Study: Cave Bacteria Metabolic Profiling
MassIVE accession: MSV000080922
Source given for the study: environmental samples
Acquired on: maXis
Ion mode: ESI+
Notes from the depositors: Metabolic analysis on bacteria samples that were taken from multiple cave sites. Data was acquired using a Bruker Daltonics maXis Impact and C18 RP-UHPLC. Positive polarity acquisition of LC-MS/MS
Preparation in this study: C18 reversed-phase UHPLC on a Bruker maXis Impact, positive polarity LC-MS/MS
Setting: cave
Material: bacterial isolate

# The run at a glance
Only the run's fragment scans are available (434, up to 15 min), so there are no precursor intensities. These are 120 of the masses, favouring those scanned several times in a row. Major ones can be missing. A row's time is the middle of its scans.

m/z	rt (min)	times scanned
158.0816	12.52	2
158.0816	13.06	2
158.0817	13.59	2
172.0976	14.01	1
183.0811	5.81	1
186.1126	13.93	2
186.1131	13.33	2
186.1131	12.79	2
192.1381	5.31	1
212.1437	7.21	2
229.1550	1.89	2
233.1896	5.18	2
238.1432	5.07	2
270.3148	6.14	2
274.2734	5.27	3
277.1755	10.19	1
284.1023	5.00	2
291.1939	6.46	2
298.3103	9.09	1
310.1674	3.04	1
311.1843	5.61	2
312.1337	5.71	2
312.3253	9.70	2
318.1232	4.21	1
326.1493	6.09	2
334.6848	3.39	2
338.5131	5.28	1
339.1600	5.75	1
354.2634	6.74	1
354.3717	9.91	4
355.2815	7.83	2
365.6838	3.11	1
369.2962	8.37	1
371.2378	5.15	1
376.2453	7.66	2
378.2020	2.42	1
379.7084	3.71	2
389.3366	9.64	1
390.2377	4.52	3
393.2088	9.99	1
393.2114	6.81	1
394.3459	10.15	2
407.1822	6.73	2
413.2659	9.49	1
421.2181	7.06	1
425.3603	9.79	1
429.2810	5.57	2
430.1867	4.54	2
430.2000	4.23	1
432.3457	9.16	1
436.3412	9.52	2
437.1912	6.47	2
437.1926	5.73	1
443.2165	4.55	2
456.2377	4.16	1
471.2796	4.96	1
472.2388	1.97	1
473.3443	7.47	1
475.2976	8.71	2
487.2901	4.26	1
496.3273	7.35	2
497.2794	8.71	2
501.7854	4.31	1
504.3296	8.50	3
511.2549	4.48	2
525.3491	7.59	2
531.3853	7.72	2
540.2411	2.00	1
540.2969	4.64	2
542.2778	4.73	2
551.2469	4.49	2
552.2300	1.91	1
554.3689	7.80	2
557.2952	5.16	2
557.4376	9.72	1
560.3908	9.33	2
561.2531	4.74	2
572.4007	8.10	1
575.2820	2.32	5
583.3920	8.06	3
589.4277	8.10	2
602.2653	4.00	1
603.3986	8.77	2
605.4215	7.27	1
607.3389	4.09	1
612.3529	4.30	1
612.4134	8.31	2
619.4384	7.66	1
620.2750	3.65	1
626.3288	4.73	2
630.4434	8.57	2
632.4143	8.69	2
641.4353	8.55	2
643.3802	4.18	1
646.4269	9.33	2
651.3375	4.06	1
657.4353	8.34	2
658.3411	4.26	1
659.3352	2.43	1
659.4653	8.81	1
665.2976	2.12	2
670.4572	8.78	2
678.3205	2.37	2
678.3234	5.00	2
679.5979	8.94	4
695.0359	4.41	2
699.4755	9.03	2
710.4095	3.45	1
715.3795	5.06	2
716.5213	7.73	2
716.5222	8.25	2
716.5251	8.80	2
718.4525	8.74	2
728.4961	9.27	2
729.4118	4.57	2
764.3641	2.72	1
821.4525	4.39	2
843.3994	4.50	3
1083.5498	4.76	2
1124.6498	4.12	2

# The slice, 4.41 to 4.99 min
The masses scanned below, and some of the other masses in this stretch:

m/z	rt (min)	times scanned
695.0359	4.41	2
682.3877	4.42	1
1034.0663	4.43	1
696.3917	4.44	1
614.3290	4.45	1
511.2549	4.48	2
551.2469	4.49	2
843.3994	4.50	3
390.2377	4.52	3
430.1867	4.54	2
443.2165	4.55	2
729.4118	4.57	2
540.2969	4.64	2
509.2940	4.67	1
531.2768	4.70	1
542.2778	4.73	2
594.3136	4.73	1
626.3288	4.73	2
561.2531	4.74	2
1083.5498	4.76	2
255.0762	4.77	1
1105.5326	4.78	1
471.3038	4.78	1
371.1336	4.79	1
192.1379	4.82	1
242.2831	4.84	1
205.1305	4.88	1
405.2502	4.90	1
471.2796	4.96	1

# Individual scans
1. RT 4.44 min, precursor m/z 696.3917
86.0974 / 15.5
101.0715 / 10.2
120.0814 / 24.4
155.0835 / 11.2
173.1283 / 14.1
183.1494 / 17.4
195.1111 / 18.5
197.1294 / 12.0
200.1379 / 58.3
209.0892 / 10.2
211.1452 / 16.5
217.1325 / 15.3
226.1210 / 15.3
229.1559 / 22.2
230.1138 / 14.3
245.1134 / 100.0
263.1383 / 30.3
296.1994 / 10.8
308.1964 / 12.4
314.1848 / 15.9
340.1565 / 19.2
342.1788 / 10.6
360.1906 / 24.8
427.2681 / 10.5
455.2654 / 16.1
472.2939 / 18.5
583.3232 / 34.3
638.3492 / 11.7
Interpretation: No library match. Formula: undetermined. Low-mass fragments fit 101.0715 C4H9N2O+, 86.0974 C5H12N+. Often a marker: 86.0974 (leucine or isoleucine immonium); isomers are possible.

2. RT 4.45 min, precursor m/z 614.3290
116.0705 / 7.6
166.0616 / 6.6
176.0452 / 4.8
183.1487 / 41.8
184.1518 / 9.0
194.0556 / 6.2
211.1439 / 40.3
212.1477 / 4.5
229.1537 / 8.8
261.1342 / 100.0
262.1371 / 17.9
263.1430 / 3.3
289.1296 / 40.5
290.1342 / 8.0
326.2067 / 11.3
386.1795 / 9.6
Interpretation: Best ion formula, uncertain: C30H44N7O7+. Confidence 0.57.

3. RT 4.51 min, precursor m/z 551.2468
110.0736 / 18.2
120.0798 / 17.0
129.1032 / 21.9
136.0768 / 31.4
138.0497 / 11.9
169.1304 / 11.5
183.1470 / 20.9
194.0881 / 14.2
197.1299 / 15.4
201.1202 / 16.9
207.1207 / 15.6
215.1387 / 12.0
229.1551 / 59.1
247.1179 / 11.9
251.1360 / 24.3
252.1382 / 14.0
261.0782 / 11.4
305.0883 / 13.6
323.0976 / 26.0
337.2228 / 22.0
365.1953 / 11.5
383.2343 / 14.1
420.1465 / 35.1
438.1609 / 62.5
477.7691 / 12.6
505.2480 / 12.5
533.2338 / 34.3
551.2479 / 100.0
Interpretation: Likely formula C27H36N4O7 ([M+Na]+, ion C27H36N4NaO7+). A better scan would help confirm this. Confidence 0.78.

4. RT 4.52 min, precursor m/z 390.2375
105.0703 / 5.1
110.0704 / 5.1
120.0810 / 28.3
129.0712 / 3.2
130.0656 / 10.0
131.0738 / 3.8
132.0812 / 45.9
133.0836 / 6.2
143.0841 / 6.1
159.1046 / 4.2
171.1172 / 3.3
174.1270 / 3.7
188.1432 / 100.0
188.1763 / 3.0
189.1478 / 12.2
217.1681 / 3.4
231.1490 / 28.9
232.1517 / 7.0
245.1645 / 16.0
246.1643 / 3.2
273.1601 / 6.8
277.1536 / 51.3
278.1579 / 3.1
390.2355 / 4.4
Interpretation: Best ion formula, uncertain: C21H32N3O4+. Confidence 0.78.

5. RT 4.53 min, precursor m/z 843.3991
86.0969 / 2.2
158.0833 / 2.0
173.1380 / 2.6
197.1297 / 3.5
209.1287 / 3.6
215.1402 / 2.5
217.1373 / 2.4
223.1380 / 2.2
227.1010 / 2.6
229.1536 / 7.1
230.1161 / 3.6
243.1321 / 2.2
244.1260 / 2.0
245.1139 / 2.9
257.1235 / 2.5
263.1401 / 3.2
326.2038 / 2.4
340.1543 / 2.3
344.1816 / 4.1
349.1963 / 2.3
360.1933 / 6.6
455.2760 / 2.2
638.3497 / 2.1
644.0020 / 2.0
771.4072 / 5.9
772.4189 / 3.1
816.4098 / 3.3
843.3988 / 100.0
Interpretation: Best ion formula, uncertain: C41H56N8NaO10+. This ion alone may not settle the call. Confidence 0.69.

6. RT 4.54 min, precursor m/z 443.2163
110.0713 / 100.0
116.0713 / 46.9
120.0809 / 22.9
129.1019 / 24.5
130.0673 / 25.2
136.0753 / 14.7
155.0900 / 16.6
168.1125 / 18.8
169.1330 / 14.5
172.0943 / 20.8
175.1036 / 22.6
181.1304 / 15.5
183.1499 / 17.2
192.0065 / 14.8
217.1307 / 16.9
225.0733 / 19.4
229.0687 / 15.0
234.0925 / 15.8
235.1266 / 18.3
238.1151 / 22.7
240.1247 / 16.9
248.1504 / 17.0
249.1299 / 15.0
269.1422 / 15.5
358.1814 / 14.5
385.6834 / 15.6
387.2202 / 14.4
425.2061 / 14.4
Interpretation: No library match. Formula: undetermined. Neutral losses: H2O to 425.2061. Low-mass fragments fit 116.0713 C5H10NO2+.

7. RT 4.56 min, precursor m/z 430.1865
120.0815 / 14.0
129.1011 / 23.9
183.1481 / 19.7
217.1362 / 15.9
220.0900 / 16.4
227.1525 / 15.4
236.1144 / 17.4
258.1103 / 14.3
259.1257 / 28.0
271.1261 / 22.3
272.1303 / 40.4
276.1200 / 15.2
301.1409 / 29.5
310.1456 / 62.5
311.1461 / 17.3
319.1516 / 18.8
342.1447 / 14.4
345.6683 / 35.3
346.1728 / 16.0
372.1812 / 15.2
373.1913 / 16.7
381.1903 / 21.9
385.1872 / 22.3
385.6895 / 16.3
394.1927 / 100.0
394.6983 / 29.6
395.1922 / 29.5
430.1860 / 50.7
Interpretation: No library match. Formula: undetermined. Neutral losses: C5H7NO3 to 301.1409.

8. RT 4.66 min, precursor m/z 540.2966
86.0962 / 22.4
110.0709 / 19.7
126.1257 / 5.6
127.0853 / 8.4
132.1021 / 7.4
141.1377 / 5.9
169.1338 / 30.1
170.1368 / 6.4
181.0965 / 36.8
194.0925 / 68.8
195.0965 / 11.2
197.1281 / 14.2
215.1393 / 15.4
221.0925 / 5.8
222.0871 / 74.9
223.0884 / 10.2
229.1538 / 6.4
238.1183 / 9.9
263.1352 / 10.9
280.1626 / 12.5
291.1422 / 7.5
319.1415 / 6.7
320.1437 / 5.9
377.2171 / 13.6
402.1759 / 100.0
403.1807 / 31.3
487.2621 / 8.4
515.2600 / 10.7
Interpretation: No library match. Formula: undetermined. Low-mass fragments fit 141.1377 C8H17N2+, 86.0962 C5H12N+. Often a marker: 86.0962 (leucine or isoleucine immonium); isomers are possible.

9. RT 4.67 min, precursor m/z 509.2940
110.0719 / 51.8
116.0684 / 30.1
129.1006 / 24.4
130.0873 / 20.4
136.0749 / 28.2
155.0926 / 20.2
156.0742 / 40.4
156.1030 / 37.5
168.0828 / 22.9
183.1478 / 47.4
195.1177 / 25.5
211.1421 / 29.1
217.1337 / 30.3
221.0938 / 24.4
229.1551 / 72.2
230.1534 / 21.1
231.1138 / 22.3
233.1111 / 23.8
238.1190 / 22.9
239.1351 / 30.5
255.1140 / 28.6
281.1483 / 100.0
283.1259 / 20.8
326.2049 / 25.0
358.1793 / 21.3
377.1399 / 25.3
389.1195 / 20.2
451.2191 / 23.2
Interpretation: Likely formula C25H40N4O7 ([M+H]+, ion C25H41N4O7+). A better scan would help confirm this. Confidence 0.80.

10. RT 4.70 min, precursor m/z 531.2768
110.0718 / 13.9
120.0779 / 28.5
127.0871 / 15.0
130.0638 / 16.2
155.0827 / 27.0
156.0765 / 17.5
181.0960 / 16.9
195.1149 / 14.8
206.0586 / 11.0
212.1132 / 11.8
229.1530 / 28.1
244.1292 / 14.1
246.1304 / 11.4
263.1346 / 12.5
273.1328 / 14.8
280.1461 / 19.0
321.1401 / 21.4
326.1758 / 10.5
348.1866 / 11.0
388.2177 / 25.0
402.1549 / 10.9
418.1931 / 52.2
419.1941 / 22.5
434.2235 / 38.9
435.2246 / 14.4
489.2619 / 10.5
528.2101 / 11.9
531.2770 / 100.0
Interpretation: Comes out with scan 9, and the two masses fit one molecule, C25H40N4O7, as [M+H]+ there and [M+Na]+ here. That would make the ion C25H40N4NaO7+.

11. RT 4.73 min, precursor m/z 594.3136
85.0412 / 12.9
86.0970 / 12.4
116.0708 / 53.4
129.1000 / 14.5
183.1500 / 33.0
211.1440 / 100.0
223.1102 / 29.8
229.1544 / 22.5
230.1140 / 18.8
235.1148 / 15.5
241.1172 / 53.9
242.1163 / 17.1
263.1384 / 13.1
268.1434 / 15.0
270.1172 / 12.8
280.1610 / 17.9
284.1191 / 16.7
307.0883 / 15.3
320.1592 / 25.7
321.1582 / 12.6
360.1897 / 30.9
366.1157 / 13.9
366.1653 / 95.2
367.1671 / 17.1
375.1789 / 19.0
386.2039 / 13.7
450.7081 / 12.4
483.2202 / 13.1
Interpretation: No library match. Tentative formulas, best first: C28H44N5O9+, score 0.15. Low-mass fragments fit 116.0708 C5H10NO2+, 86.0970 C5H12N+, 85.0412 C3H5N2O+.

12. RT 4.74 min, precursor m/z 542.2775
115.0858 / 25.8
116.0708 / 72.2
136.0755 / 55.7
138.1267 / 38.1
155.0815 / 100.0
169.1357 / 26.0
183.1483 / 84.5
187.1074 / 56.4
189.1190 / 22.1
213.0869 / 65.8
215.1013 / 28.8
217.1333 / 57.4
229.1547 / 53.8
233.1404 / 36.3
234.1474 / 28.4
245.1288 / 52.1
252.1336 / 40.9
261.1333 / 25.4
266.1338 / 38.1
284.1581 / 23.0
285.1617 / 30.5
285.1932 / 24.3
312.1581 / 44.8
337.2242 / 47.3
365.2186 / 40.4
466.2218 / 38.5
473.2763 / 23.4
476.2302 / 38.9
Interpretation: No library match. Formula: undetermined. Low-mass fragments fit 169.1357 C9H17N2O+, 116.0708 C5H10NO2+, 115.0858 C5H11N2O+.

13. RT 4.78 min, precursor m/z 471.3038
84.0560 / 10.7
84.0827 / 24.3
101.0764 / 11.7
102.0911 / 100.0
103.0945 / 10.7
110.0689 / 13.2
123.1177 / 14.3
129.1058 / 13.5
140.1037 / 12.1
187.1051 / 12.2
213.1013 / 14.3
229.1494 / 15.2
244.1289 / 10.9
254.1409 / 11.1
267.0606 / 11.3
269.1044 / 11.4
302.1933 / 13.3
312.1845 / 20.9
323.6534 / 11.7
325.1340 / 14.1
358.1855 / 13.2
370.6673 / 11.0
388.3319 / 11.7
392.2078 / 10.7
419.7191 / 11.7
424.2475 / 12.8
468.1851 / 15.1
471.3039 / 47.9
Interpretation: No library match. Formula: undetermined. Low-mass fragments fit 123.1177 C9H15+, 84.0827 C5H10N+. Often a marker: 84.0827 (lysine or pipecolate immonium); isomers are possible.

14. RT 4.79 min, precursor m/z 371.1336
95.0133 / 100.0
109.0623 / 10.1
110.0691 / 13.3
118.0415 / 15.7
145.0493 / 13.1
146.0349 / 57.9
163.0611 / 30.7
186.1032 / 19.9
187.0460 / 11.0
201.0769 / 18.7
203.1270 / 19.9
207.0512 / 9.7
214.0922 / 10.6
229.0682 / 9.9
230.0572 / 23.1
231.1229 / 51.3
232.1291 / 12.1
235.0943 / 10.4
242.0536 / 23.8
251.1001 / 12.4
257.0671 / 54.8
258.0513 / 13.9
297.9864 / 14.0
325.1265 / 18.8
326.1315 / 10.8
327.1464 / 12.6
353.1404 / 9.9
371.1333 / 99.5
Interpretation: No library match. Tentative formulas, best first: C18H19N4O5+, score 0.14. Neutral losses: CO2 to 327.1464, CH2O2 to 325.1265.

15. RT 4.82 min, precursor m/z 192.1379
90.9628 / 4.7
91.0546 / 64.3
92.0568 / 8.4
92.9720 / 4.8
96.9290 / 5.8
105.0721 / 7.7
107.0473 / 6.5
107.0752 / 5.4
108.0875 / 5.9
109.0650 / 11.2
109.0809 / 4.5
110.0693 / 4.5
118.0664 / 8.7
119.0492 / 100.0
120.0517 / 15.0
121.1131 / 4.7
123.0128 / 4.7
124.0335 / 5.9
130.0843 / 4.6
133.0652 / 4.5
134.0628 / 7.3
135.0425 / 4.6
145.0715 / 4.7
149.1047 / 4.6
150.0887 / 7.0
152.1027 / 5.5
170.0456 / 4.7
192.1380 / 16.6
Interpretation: The ion is C12H18NO+. A better scan would help confirm this. Confidence 0.97.

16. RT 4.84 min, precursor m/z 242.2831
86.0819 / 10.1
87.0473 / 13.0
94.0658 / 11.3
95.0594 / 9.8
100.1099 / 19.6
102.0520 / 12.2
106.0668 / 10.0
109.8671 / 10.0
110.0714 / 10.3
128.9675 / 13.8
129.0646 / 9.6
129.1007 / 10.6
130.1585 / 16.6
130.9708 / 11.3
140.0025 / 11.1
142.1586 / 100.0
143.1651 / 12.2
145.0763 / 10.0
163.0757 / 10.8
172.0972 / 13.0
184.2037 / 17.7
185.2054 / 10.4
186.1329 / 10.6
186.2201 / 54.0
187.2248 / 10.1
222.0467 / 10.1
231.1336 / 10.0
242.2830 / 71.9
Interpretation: [M]+ of C16H36N; best candidate, uncertain: Tetrabutylammonium, CCCC[N+](CCCC)(CCCC)CCCC.

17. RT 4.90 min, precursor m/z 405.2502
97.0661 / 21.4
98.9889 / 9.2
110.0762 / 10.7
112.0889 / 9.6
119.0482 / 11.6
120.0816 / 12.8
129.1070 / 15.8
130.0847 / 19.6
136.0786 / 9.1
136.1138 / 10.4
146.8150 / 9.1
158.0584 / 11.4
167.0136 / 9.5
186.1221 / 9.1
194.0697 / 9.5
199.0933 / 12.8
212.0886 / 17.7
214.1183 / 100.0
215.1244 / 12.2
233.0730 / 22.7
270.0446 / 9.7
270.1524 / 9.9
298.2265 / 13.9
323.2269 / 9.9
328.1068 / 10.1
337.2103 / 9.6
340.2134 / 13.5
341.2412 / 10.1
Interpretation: Likely formula C12H17NO ([2M+Na]+, ion C24H34N2NaO2+). This ion alone may not settle the call. Confidence 0.75.

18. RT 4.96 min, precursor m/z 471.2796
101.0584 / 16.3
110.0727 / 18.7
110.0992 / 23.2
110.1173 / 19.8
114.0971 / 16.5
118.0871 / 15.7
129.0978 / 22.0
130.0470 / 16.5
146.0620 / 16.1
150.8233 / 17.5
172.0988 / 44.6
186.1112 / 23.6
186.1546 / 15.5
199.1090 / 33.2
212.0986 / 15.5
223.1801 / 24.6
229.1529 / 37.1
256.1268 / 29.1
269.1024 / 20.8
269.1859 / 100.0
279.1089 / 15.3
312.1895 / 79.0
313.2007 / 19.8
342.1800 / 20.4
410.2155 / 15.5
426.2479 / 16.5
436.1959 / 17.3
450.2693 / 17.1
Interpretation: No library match. Formula: undetermined. Low-mass fragments fit 118.0871 C5H12NO2+.

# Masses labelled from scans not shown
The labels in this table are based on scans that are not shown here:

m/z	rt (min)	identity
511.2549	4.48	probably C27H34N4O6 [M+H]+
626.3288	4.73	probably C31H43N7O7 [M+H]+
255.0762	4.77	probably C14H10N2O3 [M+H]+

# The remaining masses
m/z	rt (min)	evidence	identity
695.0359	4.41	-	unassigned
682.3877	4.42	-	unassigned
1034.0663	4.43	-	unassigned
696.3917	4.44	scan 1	unassigned
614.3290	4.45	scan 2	tentatively C30H44N7O7+
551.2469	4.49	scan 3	probably C27H36N4O7 [M+Na]+
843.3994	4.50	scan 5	tentatively C41H56N8NaO10+
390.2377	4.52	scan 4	tentatively C21H32N3O4+
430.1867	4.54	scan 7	unassigned
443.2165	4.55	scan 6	unassigned
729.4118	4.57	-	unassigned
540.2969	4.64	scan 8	unassigned
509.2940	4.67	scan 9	probably C25H40N4O7 [M+H]+
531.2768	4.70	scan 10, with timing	probably [M+Na]+ of the molecule that gives 509.2940 (C25H40N4O7)
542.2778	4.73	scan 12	unassigned
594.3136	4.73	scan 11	unassigned
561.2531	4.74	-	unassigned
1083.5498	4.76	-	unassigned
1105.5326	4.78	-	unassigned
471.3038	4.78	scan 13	unassigned
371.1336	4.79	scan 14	unassigned
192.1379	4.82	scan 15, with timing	probably [M+H]+ of the molecule that gives 405.2502 (C12H17NO)
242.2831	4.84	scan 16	tentatively Tetrabutylammonium, C16H36N [M]+, usually a lab contaminant
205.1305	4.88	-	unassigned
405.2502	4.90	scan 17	probably C12H17NO [2M+Na]+
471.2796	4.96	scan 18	unassigned

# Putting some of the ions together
- At 4.67 min, 2 masses probably come from one molecule, C25H40N4O7: 509.2940 [M+H]+ and 531.2768 [M+Na]+.
- At 4.90 min, 2 masses probably come from one molecule, C12H17NO: 405.2502 [2M+Na]+ and 192.1379 [M+H]+.